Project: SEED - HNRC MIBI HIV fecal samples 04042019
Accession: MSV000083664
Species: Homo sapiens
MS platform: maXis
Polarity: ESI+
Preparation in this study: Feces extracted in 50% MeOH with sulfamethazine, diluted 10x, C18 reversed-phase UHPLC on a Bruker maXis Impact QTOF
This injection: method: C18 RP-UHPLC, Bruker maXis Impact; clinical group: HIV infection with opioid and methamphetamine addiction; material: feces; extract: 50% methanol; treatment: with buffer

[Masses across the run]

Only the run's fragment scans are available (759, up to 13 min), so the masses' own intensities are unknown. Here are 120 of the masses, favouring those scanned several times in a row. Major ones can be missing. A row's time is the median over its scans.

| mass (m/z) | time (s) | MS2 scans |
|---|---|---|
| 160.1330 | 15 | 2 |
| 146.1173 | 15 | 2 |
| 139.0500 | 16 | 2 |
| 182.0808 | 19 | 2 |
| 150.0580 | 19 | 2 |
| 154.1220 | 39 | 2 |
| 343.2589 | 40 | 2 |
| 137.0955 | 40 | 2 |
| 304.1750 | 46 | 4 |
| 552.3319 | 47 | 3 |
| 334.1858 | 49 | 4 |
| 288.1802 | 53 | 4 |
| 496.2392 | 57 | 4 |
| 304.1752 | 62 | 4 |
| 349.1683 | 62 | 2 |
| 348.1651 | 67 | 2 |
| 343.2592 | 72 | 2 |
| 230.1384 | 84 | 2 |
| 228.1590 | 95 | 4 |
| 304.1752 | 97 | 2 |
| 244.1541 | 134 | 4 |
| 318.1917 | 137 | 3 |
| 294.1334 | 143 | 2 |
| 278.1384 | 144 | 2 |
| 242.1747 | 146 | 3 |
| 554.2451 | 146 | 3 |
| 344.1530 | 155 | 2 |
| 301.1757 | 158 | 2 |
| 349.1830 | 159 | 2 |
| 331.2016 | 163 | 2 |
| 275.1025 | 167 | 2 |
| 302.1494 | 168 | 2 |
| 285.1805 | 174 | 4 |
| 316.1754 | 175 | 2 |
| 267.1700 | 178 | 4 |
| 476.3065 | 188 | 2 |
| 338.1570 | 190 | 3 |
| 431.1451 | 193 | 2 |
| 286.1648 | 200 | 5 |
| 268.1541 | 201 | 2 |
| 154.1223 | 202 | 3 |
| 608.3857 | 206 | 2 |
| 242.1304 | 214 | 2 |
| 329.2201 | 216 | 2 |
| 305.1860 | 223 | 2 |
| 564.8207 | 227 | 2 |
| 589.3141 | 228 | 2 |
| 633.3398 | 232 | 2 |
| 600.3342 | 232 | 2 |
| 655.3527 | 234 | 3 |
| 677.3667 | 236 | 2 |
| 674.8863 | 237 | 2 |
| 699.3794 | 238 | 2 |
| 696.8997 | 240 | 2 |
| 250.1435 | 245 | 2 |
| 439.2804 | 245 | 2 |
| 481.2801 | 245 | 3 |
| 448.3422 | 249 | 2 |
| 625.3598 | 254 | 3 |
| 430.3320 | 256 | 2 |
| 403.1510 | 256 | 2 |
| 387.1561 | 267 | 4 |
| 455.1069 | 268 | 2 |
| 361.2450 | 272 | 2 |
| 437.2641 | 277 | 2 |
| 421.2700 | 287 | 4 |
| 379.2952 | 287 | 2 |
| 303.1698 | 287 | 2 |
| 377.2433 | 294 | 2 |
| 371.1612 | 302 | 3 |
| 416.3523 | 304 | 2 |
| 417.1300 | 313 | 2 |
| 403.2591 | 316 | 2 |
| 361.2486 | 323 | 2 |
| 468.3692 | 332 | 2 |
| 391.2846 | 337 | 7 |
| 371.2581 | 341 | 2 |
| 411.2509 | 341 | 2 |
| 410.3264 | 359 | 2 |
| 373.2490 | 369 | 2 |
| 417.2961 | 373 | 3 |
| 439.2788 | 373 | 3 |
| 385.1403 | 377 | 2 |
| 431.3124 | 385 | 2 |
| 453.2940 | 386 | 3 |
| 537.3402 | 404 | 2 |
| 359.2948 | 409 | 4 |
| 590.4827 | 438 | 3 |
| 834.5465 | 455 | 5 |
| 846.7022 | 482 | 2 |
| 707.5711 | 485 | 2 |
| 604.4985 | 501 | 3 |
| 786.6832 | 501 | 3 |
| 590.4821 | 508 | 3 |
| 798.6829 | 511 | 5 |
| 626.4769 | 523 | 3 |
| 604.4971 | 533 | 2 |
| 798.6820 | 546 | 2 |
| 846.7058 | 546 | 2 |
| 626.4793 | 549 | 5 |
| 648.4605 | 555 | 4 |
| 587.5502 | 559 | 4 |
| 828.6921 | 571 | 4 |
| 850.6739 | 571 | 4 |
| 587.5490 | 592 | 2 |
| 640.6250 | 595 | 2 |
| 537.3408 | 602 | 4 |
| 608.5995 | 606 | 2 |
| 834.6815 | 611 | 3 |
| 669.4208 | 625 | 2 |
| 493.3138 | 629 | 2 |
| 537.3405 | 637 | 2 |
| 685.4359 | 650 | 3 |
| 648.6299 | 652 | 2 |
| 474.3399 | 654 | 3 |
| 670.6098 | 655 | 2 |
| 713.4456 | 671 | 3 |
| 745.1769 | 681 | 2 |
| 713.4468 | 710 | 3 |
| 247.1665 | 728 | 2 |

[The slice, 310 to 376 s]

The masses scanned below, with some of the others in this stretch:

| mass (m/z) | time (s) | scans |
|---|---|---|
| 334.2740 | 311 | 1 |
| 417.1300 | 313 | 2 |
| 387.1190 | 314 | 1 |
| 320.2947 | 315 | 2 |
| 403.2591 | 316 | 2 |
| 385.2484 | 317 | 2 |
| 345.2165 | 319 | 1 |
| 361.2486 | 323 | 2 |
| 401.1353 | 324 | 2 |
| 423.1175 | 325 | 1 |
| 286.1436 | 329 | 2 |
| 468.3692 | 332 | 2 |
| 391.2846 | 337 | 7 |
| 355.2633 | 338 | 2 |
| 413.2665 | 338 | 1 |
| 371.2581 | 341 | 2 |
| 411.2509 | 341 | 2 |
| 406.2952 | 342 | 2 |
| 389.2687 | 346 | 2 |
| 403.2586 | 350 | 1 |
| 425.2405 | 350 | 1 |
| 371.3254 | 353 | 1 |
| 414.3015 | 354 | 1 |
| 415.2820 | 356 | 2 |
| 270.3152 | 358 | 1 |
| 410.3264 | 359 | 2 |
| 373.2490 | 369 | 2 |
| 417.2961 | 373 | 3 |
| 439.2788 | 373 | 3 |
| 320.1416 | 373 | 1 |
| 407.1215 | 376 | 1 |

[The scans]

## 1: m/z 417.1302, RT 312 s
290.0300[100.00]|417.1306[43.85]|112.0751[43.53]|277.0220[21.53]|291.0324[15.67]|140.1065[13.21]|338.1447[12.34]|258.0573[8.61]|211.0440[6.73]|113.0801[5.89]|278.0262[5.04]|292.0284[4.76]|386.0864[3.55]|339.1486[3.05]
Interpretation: Tentatively CN1C(=O)CCCC1CCN1c2ccccc2Sc2ccc(S(C)(=O)=O)cc21 (C21H24N2O3S2, [M+H]+). Confidence 0.52.
Peaks:
- 112.0751 = C6H10NO+
- 140.1065 = C8H14NO+
- 258.0573 = C14H12NO2S+ (C7H13NOS lost)
- 277.0220 = C13H11NO2S2+•
- 290.0300 = C14H12NO2S2+ (C7H13NO lost)
- 338.1447 = C20H22N2OS+•
- 417.1306 = C21H25N2O3S2+ (precursor)
Candidates for C21H24N2O3S2 [M+H]+, with the chance of each:
- CN1C(=O)CCCC1CCN1c2ccccc2Sc2ccc(S(C)(=O)=O)cc21 (0.52)
- something else (0.48)

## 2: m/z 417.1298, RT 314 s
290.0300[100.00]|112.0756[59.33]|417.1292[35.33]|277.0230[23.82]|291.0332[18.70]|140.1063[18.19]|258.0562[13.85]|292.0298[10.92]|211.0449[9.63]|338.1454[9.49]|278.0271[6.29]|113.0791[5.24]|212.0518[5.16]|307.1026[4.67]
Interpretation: Tentatively CN1C(=O)CCCC1CCN1c2ccccc2Sc2ccc(S(C)(=O)=O)cc21 (C21H24N2O3S2, [M+H]+). Confidence 0.52.
Peaks:
- 112.0756 = C6H10NO+
- 140.1063 = C8H14NO+
- 211.0449 = C7H15O3S2+
- 212.0518 = C13H10NS+
- 277.0230 = C13H11NO2S2+•
- 290.0300 = C14H12NO2S2+ (C7H13NO lost)
- 417.1292 = C21H25N2O3S2+ (precursor)
Candidates for C21H24N2O3S2 [M+H]+, with the chance of each:
- CN1C(=O)CCCC1CCN1c2ccccc2Sc2ccc(S(C)(=O)=O)cc21 (0.52)
- something else (0.48)

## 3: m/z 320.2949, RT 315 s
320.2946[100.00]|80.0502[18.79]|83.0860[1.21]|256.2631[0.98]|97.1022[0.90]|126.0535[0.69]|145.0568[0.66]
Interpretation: Composition C21H38NO+; not identified further. Confidence 0.94. Likely class: Pyridines and derivatives. This scan alone may not settle the call.
Peaks:
- 80.0502 = C5H6N+
- 83.0860 = C6H11+
- 256.2631 = C16H34NO+ (C5H4 lost)
- 320.2946 = C21H38NO+ (precursor)

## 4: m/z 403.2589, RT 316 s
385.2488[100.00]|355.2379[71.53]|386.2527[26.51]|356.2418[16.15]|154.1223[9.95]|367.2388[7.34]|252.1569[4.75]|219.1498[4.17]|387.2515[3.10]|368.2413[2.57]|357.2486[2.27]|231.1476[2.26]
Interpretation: Ion formula probably C23H35N2O4+. Confidence 0.53.
Peaks:
- 154.1223 = C9H16NO+
- 219.1498 = C13H19N2O+ (C10H16O3 lost)
- 355.2379 = C22H31N2O2+ (CH4O2 lost)
- 367.2388 = C23H31N2O2+ (2 H2O lost)
- 385.2488 = C23H33N2O3+ (H2O lost)

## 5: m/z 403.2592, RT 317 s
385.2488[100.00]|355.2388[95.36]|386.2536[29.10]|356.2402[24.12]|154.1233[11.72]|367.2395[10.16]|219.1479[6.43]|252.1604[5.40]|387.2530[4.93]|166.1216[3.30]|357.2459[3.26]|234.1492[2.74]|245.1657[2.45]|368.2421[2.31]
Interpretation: Ion formula probably C23H35N2O4+. Confidence 0.53.
Peaks:
- 154.1233 = C9H16NO+
- 219.1479 = C13H19N2O+ (C10H16O3 lost)
- 355.2388 = C22H31N2O2+ (CH4O2 lost)
- 385.2488 = C23H33N2O3+ (H2O lost)

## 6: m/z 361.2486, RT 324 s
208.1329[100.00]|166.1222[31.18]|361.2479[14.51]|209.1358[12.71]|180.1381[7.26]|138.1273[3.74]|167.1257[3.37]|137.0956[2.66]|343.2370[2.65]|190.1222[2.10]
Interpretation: C21H33N2O3+; most likely C21H32N2O3 as [M+H]+. No structure assigned. Confidence 0.72.
Peaks:
- 166.1222 = C10H16NO+ (C11H17NO2 lost)
- 180.1381 = C11H18NO+ (C10H15NO2 lost)
- 208.1329 = C12H18NO2+ (C9H15NO lost)
- 361.2479 = C21H33N2O3+ (precursor)
Candidates for C21H32N2O3 [M+H]+, with the chance of each:
- O=C(CN1CC2(CCCCC2)CC1=O)CN1CC2(CCCCC2)CC1=O (in silico) (0.13)
- something else (0.87)

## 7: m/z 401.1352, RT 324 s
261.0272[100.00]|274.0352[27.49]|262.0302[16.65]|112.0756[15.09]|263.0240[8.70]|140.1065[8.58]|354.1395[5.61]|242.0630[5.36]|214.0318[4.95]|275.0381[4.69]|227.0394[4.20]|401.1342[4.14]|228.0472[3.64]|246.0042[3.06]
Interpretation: C21H25N2O2S2+; most likely C21H24N2O2S2 as [M+H]+. No structure assigned. Confidence 0.98.
Peaks:
- 112.0756 = C6H10NO+
- 140.1065 = C8H14NO+
- 214.0318 = C12H8NOS+ (C9H17NOS lost)
- 242.0630 = C14H12NOS+ (C7H13NOS lost)
- 261.0272 = C13H11NOS2+•
- 274.0352 = C14H12NOS2+ (C7H13NO lost)
- 401.1342 = C21H25N2O2S2+ (precursor)
Candidates for C21H24N2O2S2 [M+H]+, with the chance of each:
- CSc1ccc2c(c1)N(CCC1CCCC(=O)N1C)c1ccc(O)cc1S2 (in silico) (0.11)
- something else (0.89)

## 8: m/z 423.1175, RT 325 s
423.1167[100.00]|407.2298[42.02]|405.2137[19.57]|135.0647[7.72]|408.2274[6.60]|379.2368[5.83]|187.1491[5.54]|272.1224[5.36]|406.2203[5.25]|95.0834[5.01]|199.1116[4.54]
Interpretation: Elutes with scan 7, and the two masses fit one molecule, C21H24N2O2S2, as [M+H]+ there and [M+Na]+ here. The ion is then C21H24N2NaO2S2+.

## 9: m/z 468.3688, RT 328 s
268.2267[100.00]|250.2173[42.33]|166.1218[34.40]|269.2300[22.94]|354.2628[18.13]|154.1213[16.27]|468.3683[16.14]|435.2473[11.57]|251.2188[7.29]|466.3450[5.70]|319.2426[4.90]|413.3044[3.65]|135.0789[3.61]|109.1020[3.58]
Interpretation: Ranked ion formulas (unconfirmed): C27H50NO5+ 0.73. Assuming C27H50NO5+: assigned ions: 354.2628 C20H36NO4+, 268.2267 C16H30NO2+, 250.2173 C16H28NO+, 166.1218 C10H16NO+. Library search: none.

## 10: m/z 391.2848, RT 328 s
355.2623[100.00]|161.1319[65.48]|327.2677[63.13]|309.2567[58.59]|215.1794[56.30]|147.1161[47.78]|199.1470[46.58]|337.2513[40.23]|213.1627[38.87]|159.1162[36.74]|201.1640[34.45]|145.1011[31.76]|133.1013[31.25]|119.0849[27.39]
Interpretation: C24H38O4, seen as [M+H]+. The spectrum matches 12-Ketolithocholic acid, CC(CCC(=O)O)C1CCC2C3CCC4CC(O)CCC4(C)C3CC(=O)C12C (MSI level 2).
Peaks:
- 119.0849 = C9H11+
- 133.1013 = C10H13+
- 145.1011 = C11H13+
- 147.1161 = C11H15+
- 159.1162 = C12H15+
- 161.1319 = C12H17+
- 199.1470 = C15H19+ (C9H20O4 lost)
- 201.1640 = C15H21+ (C9H18O4 lost)
- 213.1627 = C16H21+ (C8H18O4 lost)
- 215.1794 = C16H23+ (C8H16O4 lost)
- 309.2567 = C23H33+
- 327.2677 = C23H35O+ (CH2O2 + H2O lost)
- 337.2513 = C24H33O+ (3 H2O lost)
- 355.2623 = C24H35O2+ (2 H2O lost)

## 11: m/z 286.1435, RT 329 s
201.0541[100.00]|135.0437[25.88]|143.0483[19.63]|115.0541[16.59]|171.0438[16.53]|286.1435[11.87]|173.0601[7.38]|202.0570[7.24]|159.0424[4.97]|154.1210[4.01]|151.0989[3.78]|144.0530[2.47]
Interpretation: Putatively Piperine (C17H19NO3, [M+H]+): O=C(C=CC=Cc1ccc2c(c1)OCO2)N1CCCCC1.
Peaks:
- 115.0541 = C9H7+ (C8H13NO3 lost)
- 135.0437 = C8H7O2+ (C9H13NO lost)
- 143.0483 = C10H7O+ (C7H13NO2 lost)
- 171.0438 = C11H7O2+ (C6H13NO lost)
- 173.0601 = C11H9O2+ (C6H11NO lost)
- 201.0541 = C12H9O3+ (C5H11N lost)
- 286.1435 = C17H20NO3+ (precursor)

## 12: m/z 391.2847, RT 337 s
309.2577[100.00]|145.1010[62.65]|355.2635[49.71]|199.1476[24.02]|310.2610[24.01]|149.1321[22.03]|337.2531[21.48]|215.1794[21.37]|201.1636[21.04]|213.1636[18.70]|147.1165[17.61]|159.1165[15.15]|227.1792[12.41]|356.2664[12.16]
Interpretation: C24H38O4, seen as [M+H]+. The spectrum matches 12-Ketolithocholic acid, CC(CCC(=O)O)C1CCC2C3CCC4CC(O)CCC4(C)C3CC(=O)C12C (MSI level 2).
Peaks:
- 145.1010 = C11H13+
- 147.1165 = C11H15+
- 149.1321 = C11H17+
- 159.1165 = C12H15+
- 199.1476 = C15H19+ (C9H20O4 lost)
- 201.1636 = C15H21+ (C9H18O4 lost)
- 213.1636 = C16H21+ (C8H18O4 lost)
- 215.1794 = C16H23+ (C8H16O4 lost)
- 227.1792 = C17H23+ (C7H16O4 lost)
- 309.2577 = C23H33+
- 337.2531 = C24H33O+ (3 H2O lost)
- 355.2635 = C24H35O2+ (2 H2O lost)

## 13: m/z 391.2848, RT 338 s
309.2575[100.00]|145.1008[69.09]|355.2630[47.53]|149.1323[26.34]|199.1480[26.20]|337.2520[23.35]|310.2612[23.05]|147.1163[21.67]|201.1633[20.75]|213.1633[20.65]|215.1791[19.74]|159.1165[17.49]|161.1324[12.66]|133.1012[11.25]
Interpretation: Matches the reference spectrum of 12-Ketolithocholic acid. Formula C24H38O4, ion [M+H]+, structure CC(CCC(=O)O)C1CCC2C3CCC4CC(O)CCC4(C)C3CC(=O)C12C.
Peaks:
- 133.1012 = C10H13+
- 145.1008 = C11H13+
- 147.1163 = C11H15+
- 149.1323 = C11H17+
- 159.1165 = C12H15+
- 161.1324 = C12H17+
- 199.1480 = C15H19+ (C9H20O4 lost)
- 201.1633 = C15H21+ (C9H18O4 lost)
- 213.1633 = C16H21+ (C8H18O4 lost)
- 215.1791 = C16H23+ (C8H16O4 lost)
- 309.2575 = C23H33+
- 337.2520 = C24H33O+ (3 H2O lost)
- 355.2630 = C24H35O2+ (2 H2O lost)

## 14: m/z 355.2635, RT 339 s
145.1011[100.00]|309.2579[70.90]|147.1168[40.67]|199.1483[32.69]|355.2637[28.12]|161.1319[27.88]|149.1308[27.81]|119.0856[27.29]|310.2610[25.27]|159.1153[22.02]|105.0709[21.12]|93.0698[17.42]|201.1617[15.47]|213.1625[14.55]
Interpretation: Appears at about the same time as scan 10, and the two masses fit one molecule, C24H38O4, as [M+H]+ there and [M+H-2H2O]+ here. The ion is then C24H35O2+.
Peaks:
- 93.0698 = C7H9+
- 119.0856 = C9H11+
- 145.1011 = C11H13+
- 147.1168 = C11H15+
- 161.1319 = C12H17+ (C12H18O2 lost)
- 199.1483 = C15H19+ (C9H16O2 lost)
- 213.1625 = C16H21+ (C8H14O2 lost)
- 309.2579 = C23H33+ (CH2O2 lost)
- 355.2637 = C24H35O2+ (precursor)

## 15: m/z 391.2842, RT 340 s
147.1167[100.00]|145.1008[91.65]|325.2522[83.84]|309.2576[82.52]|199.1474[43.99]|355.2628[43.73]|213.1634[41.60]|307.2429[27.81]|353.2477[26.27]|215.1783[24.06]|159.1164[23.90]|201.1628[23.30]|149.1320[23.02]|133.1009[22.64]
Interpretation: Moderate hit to 12-Ketolithocholic acid, CC(CCC(=O)O)C1CCC2C3CCC4CC(O)CCC4(C)C3CC(=O)C12C; C24H38O4 as [M+H]+. The formula is firmer than the structure.
Peaks:
- 133.1009 = C10H13+
- 145.1008 = C11H13+
- 147.1167 = C11H15+
- 149.1320 = C11H17+
- 159.1164 = C12H15+
- 199.1474 = C15H19+ (C9H20O4 lost)
- 201.1628 = C15H21+ (C9H18O4 lost)
- 213.1634 = C16H21+ (C8H18O4 lost)
- 215.1783 = C16H23+ (C8H16O4 lost)
- 309.2576 = C23H33+
- 355.2628 = C24H35O2+ (2 H2O lost)

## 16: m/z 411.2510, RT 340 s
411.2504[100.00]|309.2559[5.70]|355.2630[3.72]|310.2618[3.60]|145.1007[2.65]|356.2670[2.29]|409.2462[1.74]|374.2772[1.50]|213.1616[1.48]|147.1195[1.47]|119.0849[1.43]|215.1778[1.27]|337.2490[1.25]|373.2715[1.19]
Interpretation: Ion formula probably C24H36NaO4+. Confidence 0.87.
Peaks:
- 119.0849 = C9H11+
- 145.1007 = C11H13+
- 337.2490 = C22H34NaO+ (C2H2O3 lost)
Candidates for C24H36O4 [M+Na]+, with the chance of each:
- 3,12-Diketocholanic acid, CC(CCC(=O)O)C1CCC2C3CCC4CC(=O)CCC4(C)C3CC(=O)C12C (0.38)
- 3,7-Diketocholanic acid, CC(CCC(=O)O)C1CCC2C3C(=O)CC4CC(=O)CCC4(C)C3CCC12C (0.09)
- something else (0.53)

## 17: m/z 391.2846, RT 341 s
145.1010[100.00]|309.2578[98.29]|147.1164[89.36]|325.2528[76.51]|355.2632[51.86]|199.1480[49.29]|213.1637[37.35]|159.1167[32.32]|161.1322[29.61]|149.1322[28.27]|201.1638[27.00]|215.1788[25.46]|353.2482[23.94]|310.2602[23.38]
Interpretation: Formula C24H38O4, ion [M+H]+. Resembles 12-Ketolithocholic acid (C1C(=O)C2(C)C(C(C)CCC(=O)O)CCC2C2CCC3CC(O)CCC3(C)C12) but not peak for peak; possibly an isomer.
Peaks:
- 145.1010 = C11H13+
- 147.1164 = C11H15+
- 149.1322 = C11H17+
- 159.1167 = C12H15+
- 161.1322 = C12H17+
- 199.1480 = C15H19+ (C9H20O4 lost)
- 201.1638 = C15H21+ (C9H18O4 lost)
- 213.1637 = C16H21+ (C8H18O4 lost)
- 215.1788 = C16H23+ (C8H16O4 lost)
- 309.2578 = C23H33+
- 355.2632 = C24H35O2+ (2 H2O lost)

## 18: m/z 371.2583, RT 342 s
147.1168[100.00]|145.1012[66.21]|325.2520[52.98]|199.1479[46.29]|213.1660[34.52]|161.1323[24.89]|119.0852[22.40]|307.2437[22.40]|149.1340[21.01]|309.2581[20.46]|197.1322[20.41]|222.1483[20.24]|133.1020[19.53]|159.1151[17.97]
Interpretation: Composition C24H35O3+; not identified further. Confidence 1.00.
Peaks:
- 119.0852 = C9H11+
- 145.1012 = C11H13+
- 147.1168 = C11H15+
- 161.1323 = C12H17+
- 197.1322 = C15H17+ (C9H18O3 lost)
- 199.1479 = C15H19+ (C9H16O3 lost)
- 309.2581 = C23H33+ (CH2O3 lost)
- 325.2520 = C23H33O+ (CH2O2 lost)

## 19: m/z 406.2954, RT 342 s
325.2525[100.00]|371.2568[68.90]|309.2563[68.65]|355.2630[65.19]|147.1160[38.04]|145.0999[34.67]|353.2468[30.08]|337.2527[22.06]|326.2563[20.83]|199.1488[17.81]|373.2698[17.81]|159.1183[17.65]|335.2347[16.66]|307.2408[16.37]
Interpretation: C24H40NO4+; most likely C24H36O4 as [M+NH4]+. No structure assigned. Confidence 0.86. Likely class: Steroids and steroid derivatives.
Peaks:
- 147.1160 = C11H15+
- 199.1488 = C15H19+
- 307.2408 = C23H31+
- 309.2563 = C23H33+
- 325.2525 = C23H33O+
- 335.2347 = C24H31O+
- 353.2468 = C24H33O2+ (2 H2O + NH3 lost)
- 371.2568 = C24H35O3+ (H2O + NH3 lost)
Candidates, with the chance of each:
- 3,12-Diketocholanic acid, CC(CCC(=O)O)C1CCC2C3CCC4CC(=O)CCC4(C)C3CC(=O)C12C as [M+NH4]+ (0.49)
- CC(CCC(N)=O)C1CCC2C3C(O)CC4CC(O)CCC4(C)C3CC(=O)C12C as [M+H]+ (0.04)
- 7,12-Dioxo-5beta-cholan-24-oic acid, CC(CCC(=O)O)C1CCC2C3C(=O)CC4CCCCC4(C)C3CC(=O)C12C as [M+NH4]+ (0.03)
- something else (0.44)

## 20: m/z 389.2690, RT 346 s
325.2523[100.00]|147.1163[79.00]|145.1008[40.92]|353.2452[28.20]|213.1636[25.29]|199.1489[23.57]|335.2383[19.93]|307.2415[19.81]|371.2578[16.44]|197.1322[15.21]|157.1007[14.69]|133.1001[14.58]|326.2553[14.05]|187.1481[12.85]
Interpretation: Comes out with scan 19, and together they fit one molecule, C24H36O4, as [M+NH4]+ there and [M+H]+ here. The ion is then C24H37O4+.
Peaks:
- 133.1001 = C10H13+
- 145.1008 = C11H13+
- 147.1163 = C11H15+
- 157.1007 = C12H13+
- 187.1481 = C14H19+
- 197.1322 = C15H17+ (C9H20O4 lost)
- 213.1636 = C16H21+ (C8H16O4 lost)
- 307.2415 = C23H31+
- 325.2523 = C23H33O+ (CH2O2 + H2O lost)
- 353.2452 = C24H33O2+ (2 H2O lost)
- 371.2578 = C24H35O3+ (H2O lost)

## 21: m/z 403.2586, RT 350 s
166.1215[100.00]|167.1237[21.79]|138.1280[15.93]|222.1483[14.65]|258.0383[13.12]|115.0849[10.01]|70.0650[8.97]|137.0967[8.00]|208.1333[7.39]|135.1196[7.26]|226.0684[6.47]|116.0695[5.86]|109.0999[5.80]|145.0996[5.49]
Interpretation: Small ions: 138.1280 C9H16N+, 70.0650 C4H8N+. No formula scored well. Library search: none.

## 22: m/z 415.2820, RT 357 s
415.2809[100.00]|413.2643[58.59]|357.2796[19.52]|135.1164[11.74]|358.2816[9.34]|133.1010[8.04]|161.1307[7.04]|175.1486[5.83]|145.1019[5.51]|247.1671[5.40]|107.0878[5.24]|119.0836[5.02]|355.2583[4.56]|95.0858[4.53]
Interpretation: Composition C24H40NaO4+; not identified further.

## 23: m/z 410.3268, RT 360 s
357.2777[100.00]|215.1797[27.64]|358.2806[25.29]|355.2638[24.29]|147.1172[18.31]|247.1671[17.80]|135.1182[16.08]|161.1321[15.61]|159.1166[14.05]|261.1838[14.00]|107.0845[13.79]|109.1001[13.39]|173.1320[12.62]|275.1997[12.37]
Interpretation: C24H44NO4+; most likely C24H40O4 as [M+NH4]+. No structure assigned. Confidence 0.80. Likely class: Steroids and steroid derivatives.
Peaks:
- 107.0845 = C8H11+
- 109.1001 = C8H13+
- 147.1172 = C11H15+
- 159.1166 = C12H15+
- 161.1321 = C12H17+
- 173.1320 = C13H17+
- 215.1797 = C16H23+
- 357.2777 = C24H37O2+ (2 H2O + NH3 lost)
Candidates for C24H40O4 [M+NH4]+, with the chance of each:
- Hyodeoxycholic acid, CC(CCC(=O)O)C1CCC2C3CC(O)C4CC(O)CCC4(C)C3CCC12C (0.28)
- CC(CCC(=O)O)C1CCC2C3CCC4CC(O)CCC4(C)C3C(O)CC12C (0.04)
- Deoxycholic acid, CC(CCC(=O)O)C1CCC2C3CCC4CC(O)CCC4(C)C3CC(O)C12C (0.04)
- Avideoxycholic acid, CC(CCC(=O)O)C1C(O)CC2C3CCC4CC(O)CCC4(C)C3CCC21C (0.04)
- CC(CCC(=O)O)C1CCC2C3CCC4CC(O)CCC4(CO)C3CCC12C (0.03)
- something else (0.57)

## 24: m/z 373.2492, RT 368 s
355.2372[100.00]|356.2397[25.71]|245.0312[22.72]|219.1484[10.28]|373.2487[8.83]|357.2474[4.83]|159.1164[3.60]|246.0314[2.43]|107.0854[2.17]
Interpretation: Precursor loses H2O to 355.2372. Ranked ion formulas (unconfirmed): C22H33N2O3+ 0.80. If right, neutral C22H32N2O3, [M+H]+. Assuming C22H33N2O3+: fragment formulas: 355.2372 C22H31N2O2+, 219.1484 C13H19N2O+. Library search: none.

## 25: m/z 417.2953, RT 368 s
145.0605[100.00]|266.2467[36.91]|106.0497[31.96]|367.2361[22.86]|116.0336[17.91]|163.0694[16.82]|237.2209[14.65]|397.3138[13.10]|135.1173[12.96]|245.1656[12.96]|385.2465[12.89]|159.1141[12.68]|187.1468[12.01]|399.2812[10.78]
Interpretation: C21H41N2O6+; most likely C21H40N2O6 as [M+H]+. No structure assigned. Confidence 0.91.
Peaks:
- 106.0497 = C3H8NO3+
- 116.0336 = C4H6NO3+
- 135.1173 = C10H15+
- 145.0605 = C5H9N2O3+
- 237.2209 = C16H29O+ (C5H12N2O5 lost)
- 266.2467 = C17H32NO+ (C4H9NO5 lost)
- 367.2361 = C20H33NO5+•
- 385.2465 = C20H35NO6+•
Candidates for C21H40N2O6 [M+H]+, with the chance of each:
- CCCCCCCCCCCCCC(O)CC(=O)NCC(=O)NC(CO)C(=O)O (in silico) (0.13)
- CC(C)CCCCCCCCCCC(O)CC(=O)NCC(=O)NC(CO)C(=O)O (in silico) (0.07)
- something else (0.80)

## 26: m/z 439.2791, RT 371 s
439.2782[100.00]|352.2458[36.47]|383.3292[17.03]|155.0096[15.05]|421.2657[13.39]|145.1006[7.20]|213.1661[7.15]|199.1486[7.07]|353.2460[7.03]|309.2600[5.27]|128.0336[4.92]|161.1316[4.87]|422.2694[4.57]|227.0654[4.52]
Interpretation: Comes out with scan 25, and together they fit one molecule, C21H40N2O6, as [M+H]+ there and [M+Na]+ here. That would make the ion C21H40N2NaO6+.
Peaks:
- 128.0336 = C5H6NO3+
- 145.1006 = C11H13+
- 161.1316 = C12H17+
- 199.1486 = C15H19+
- 352.2458 = C18H35NNaO4+ (C3H5NO2 lost)
- 421.2657 = C21H38N2NaO5+ (H2O lost)
- 439.2782 = C21H40N2NaO6+ (precursor)

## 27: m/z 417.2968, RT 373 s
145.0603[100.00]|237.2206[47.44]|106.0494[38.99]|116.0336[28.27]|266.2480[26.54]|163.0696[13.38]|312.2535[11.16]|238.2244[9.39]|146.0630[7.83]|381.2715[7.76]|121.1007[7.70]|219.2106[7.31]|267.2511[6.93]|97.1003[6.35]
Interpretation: C21H41N2O6+; most likely C21H40N2O6 as [M+H]+. No structure assigned. Confidence 0.97.
Peaks:
- 97.1003 = C7H13+
- 106.0494 = C3H8NO3+
- 116.0336 = C4H6NO3+
- 121.1007 = C9H13+
- 145.0603 = C5H9N2O3+
- 219.2106 = C16H27+ (C5H14N2O6 lost)
- 237.2206 = C16H29O+ (C5H12N2O5 lost)
- 266.2480 = C17H32NO+ (C4H9NO5 lost)
- 312.2535 = C18H34NO3+ (C3H7NO3 lost)
Candidates for C21H40N2O6 [M+H]+, with the chance of each:
- CCCCCCCCCCCCCC(O)CC(=O)NCC(=O)NC(CO)C(=O)O (in silico) (0.15)
- CC(C)CCCCCCCCCCC(O)CC(=O)NCC(=O)NC(CO)C(=O)O (in silico) (0.06)
- something else (0.79)

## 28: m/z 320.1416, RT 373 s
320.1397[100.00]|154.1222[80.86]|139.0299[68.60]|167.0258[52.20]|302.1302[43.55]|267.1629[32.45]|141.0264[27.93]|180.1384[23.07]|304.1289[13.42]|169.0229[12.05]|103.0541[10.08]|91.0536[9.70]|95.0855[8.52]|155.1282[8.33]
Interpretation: Ion formula probably C18H23ClNO2+. Confidence 0.53.
Peaks:
- 91.0536 = C7H7+
- 95.0855 = C7H11+
- 103.0541 = C8H7+
- 139.0299 = C8H8Cl+ (C10H15NO2 lost)
- 154.1222 = C9H16NO+ (C9H7ClO lost)
- 167.0258 = C9H8ClO+ (C9H15NO lost)
- 180.1384 = C11H18NO+ (C7H5ClO lost)
- 302.1302 = C18H21ClNO+ (H2O lost)
- 320.1397 = C18H23ClNO2+ (precursor)

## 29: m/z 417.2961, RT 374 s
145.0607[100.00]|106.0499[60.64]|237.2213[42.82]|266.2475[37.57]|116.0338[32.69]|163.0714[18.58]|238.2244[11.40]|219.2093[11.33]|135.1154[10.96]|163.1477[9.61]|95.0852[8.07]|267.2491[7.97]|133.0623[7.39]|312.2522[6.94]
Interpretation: C21H41N2O6+; most likely C21H40N2O6 as [M+H]+. No structure assigned. Confidence 0.93.
Peaks:
- 95.0852 = C7H11+
- 106.0499 = C3H8NO3+
- 116.0338 = C4H6NO3+
- 145.0607 = C5H9N2O3+
- 163.0714 = C5H11N2O4+
- 163.1477 = C12H19+
- 219.2093 = C16H27+ (C5H14N2O6 lost)
- 237.2213 = C16H29O+ (C5H12N2O5 lost)
- 266.2475 = C17H32NO+ (C4H9NO5 lost)
- 312.2522 = C18H34NO3+ (C3H7NO3 lost)
Candidates for C21H40N2O6 [M+H]+, with the chance of each:
- CCCCCCCCCCCCCC(O)CC(=O)NCC(=O)NC(CO)C(=O)O (in silico) (0.13)
- CC(C)CCCCCCCCCCC(O)CC(=O)NCC(=O)NC(CO)C(=O)O (in silico) (0.07)
- something else (0.80)

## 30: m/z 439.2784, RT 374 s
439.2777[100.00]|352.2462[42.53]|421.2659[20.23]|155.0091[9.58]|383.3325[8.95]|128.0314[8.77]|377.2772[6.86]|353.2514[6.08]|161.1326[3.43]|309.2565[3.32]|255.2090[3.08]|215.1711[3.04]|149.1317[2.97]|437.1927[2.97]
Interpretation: Comes out with scan 25, and together they fit one molecule, C21H40N2O6, as [M+H]+ there and [M+Na]+ here. That would make the ion C21H40N2NaO6+.
Peaks:
- 128.0314 = C3H7NNaO3+
- 149.1317 = C11H17+
- 155.0091 = C5H3N2O4+
- 161.1326 = C12H17+
- 377.2772 = C20H38N2NaO3+ (CH2O3 lost)
- 421.2659 = C21H38N2NaO5+ (H2O lost)
- 439.2777 = C21H40N2NaO6+ (precursor)
Candidates for C21H40N2O6 [M+Na]+, with the chance of each:
- CCCCCCCCCCCCCC(O)CC(=O)NCC(=O)NC(CO)C(=O)O (in silico) (0.11)
- CC(C)CCCCCCCCCCC(O)CC(=O)NCC(=O)NC(CO)C(=O)O (in silico) (0.09)
- something else (0.80)

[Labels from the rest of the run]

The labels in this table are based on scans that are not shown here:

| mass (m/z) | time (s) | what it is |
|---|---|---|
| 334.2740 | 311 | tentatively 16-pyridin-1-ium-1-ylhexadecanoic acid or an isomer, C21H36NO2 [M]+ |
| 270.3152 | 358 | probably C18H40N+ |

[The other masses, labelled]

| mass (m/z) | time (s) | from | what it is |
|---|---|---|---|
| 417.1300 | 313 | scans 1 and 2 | tentatively CN1C(=O)CCCC1CCN1c2ccccc2Sc2ccc(S(C)(=O)=O)cc21, C21H24N2O3S2 [M+H]+ |
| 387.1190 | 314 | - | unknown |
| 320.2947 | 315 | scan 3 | probably C21H38NO+ |
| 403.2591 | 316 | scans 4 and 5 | tentatively C23H35N2O4+ |
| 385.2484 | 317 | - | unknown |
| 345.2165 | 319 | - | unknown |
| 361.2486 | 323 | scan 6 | probably C21H32N2O3 [M+H]+ |
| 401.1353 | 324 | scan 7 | probably C21H24N2O2S2 [M+H]+ |
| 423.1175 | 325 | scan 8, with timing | probably [M+Na]+ of the molecule that gives 401.1353 (C21H24N2O2S2) |
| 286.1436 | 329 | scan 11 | putatively Piperine, C17H19NO3 [M+H]+ |
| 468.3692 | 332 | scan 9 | unknown |
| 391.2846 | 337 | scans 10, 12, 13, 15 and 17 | putatively 12-Ketolithocholic acid, C24H38O4 [M+H]+ |
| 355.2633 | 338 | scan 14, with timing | probably [M+H-2H2O]+ of the molecule that gives 391.2846 (putatively 12-Ketolithocholic acid) |
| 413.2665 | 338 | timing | probably [M+Na]+ of the molecule that gives 391.2846 (putatively 12-Ketolithocholic acid) |
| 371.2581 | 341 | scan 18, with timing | probably [M+H-H2O]+ of the molecule that gives 406.2952 (C24H36O4) |
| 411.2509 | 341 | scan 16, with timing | probably [M+Na]+ of the molecule that gives 406.2952 (C24H36O4) |
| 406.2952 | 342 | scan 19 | probably C24H36O4 [M+NH4]+ |
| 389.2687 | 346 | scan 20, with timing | probably [M+H]+ of the molecule that gives 406.2952 (C24H36O4) |
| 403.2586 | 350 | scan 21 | unknown |
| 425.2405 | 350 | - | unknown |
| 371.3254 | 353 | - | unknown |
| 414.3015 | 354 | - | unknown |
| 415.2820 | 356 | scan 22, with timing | probably [M+Na]+ of the molecule that gives 410.3264 (C24H40O4) |
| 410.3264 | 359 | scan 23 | probably C24H40O4 [M+NH4]+ |
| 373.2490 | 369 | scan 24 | unknown |
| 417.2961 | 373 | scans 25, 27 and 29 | probably C21H40N2O6 [M+H]+ |
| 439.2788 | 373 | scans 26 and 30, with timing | probably [M+Na]+ of the molecule that gives 417.2961 (C21H40N2O6) |
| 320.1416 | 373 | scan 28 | tentatively C18H23ClNO2+ |
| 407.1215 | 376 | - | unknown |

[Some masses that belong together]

- At 324 s, 2 masses probably come from one molecule, C21H24N2O2S2: 401.1353 [M+H]+ and 423.1175 [M+Na]+.
- At 337 s, 3 masses probably come from one molecule, putatively 12-Ketolithocholic acid (C24H38O4): 391.2846 [M+H]+, 413.2665 [M+Na]+ and 355.2633 [M+H-2H2O]+.
- At 342 s, 4 masses probably come from one molecule, C24H36O4: 406.2952 [M+NH4]+, 389.2687 [M+H]+, 411.2509 [M+Na]+ and 371.2581 [M+H-H2O]+.
- At 359 s, 2 masses probably come from one molecule, C24H40O4: 410.3264 [M+NH4]+ and 415.2820 [M+Na]+.
- At 373 s, 2 masses probably come from one molecule, C21H40N2O6: 417.2961 [M+H]+ and 439.2788 [M+Na]+.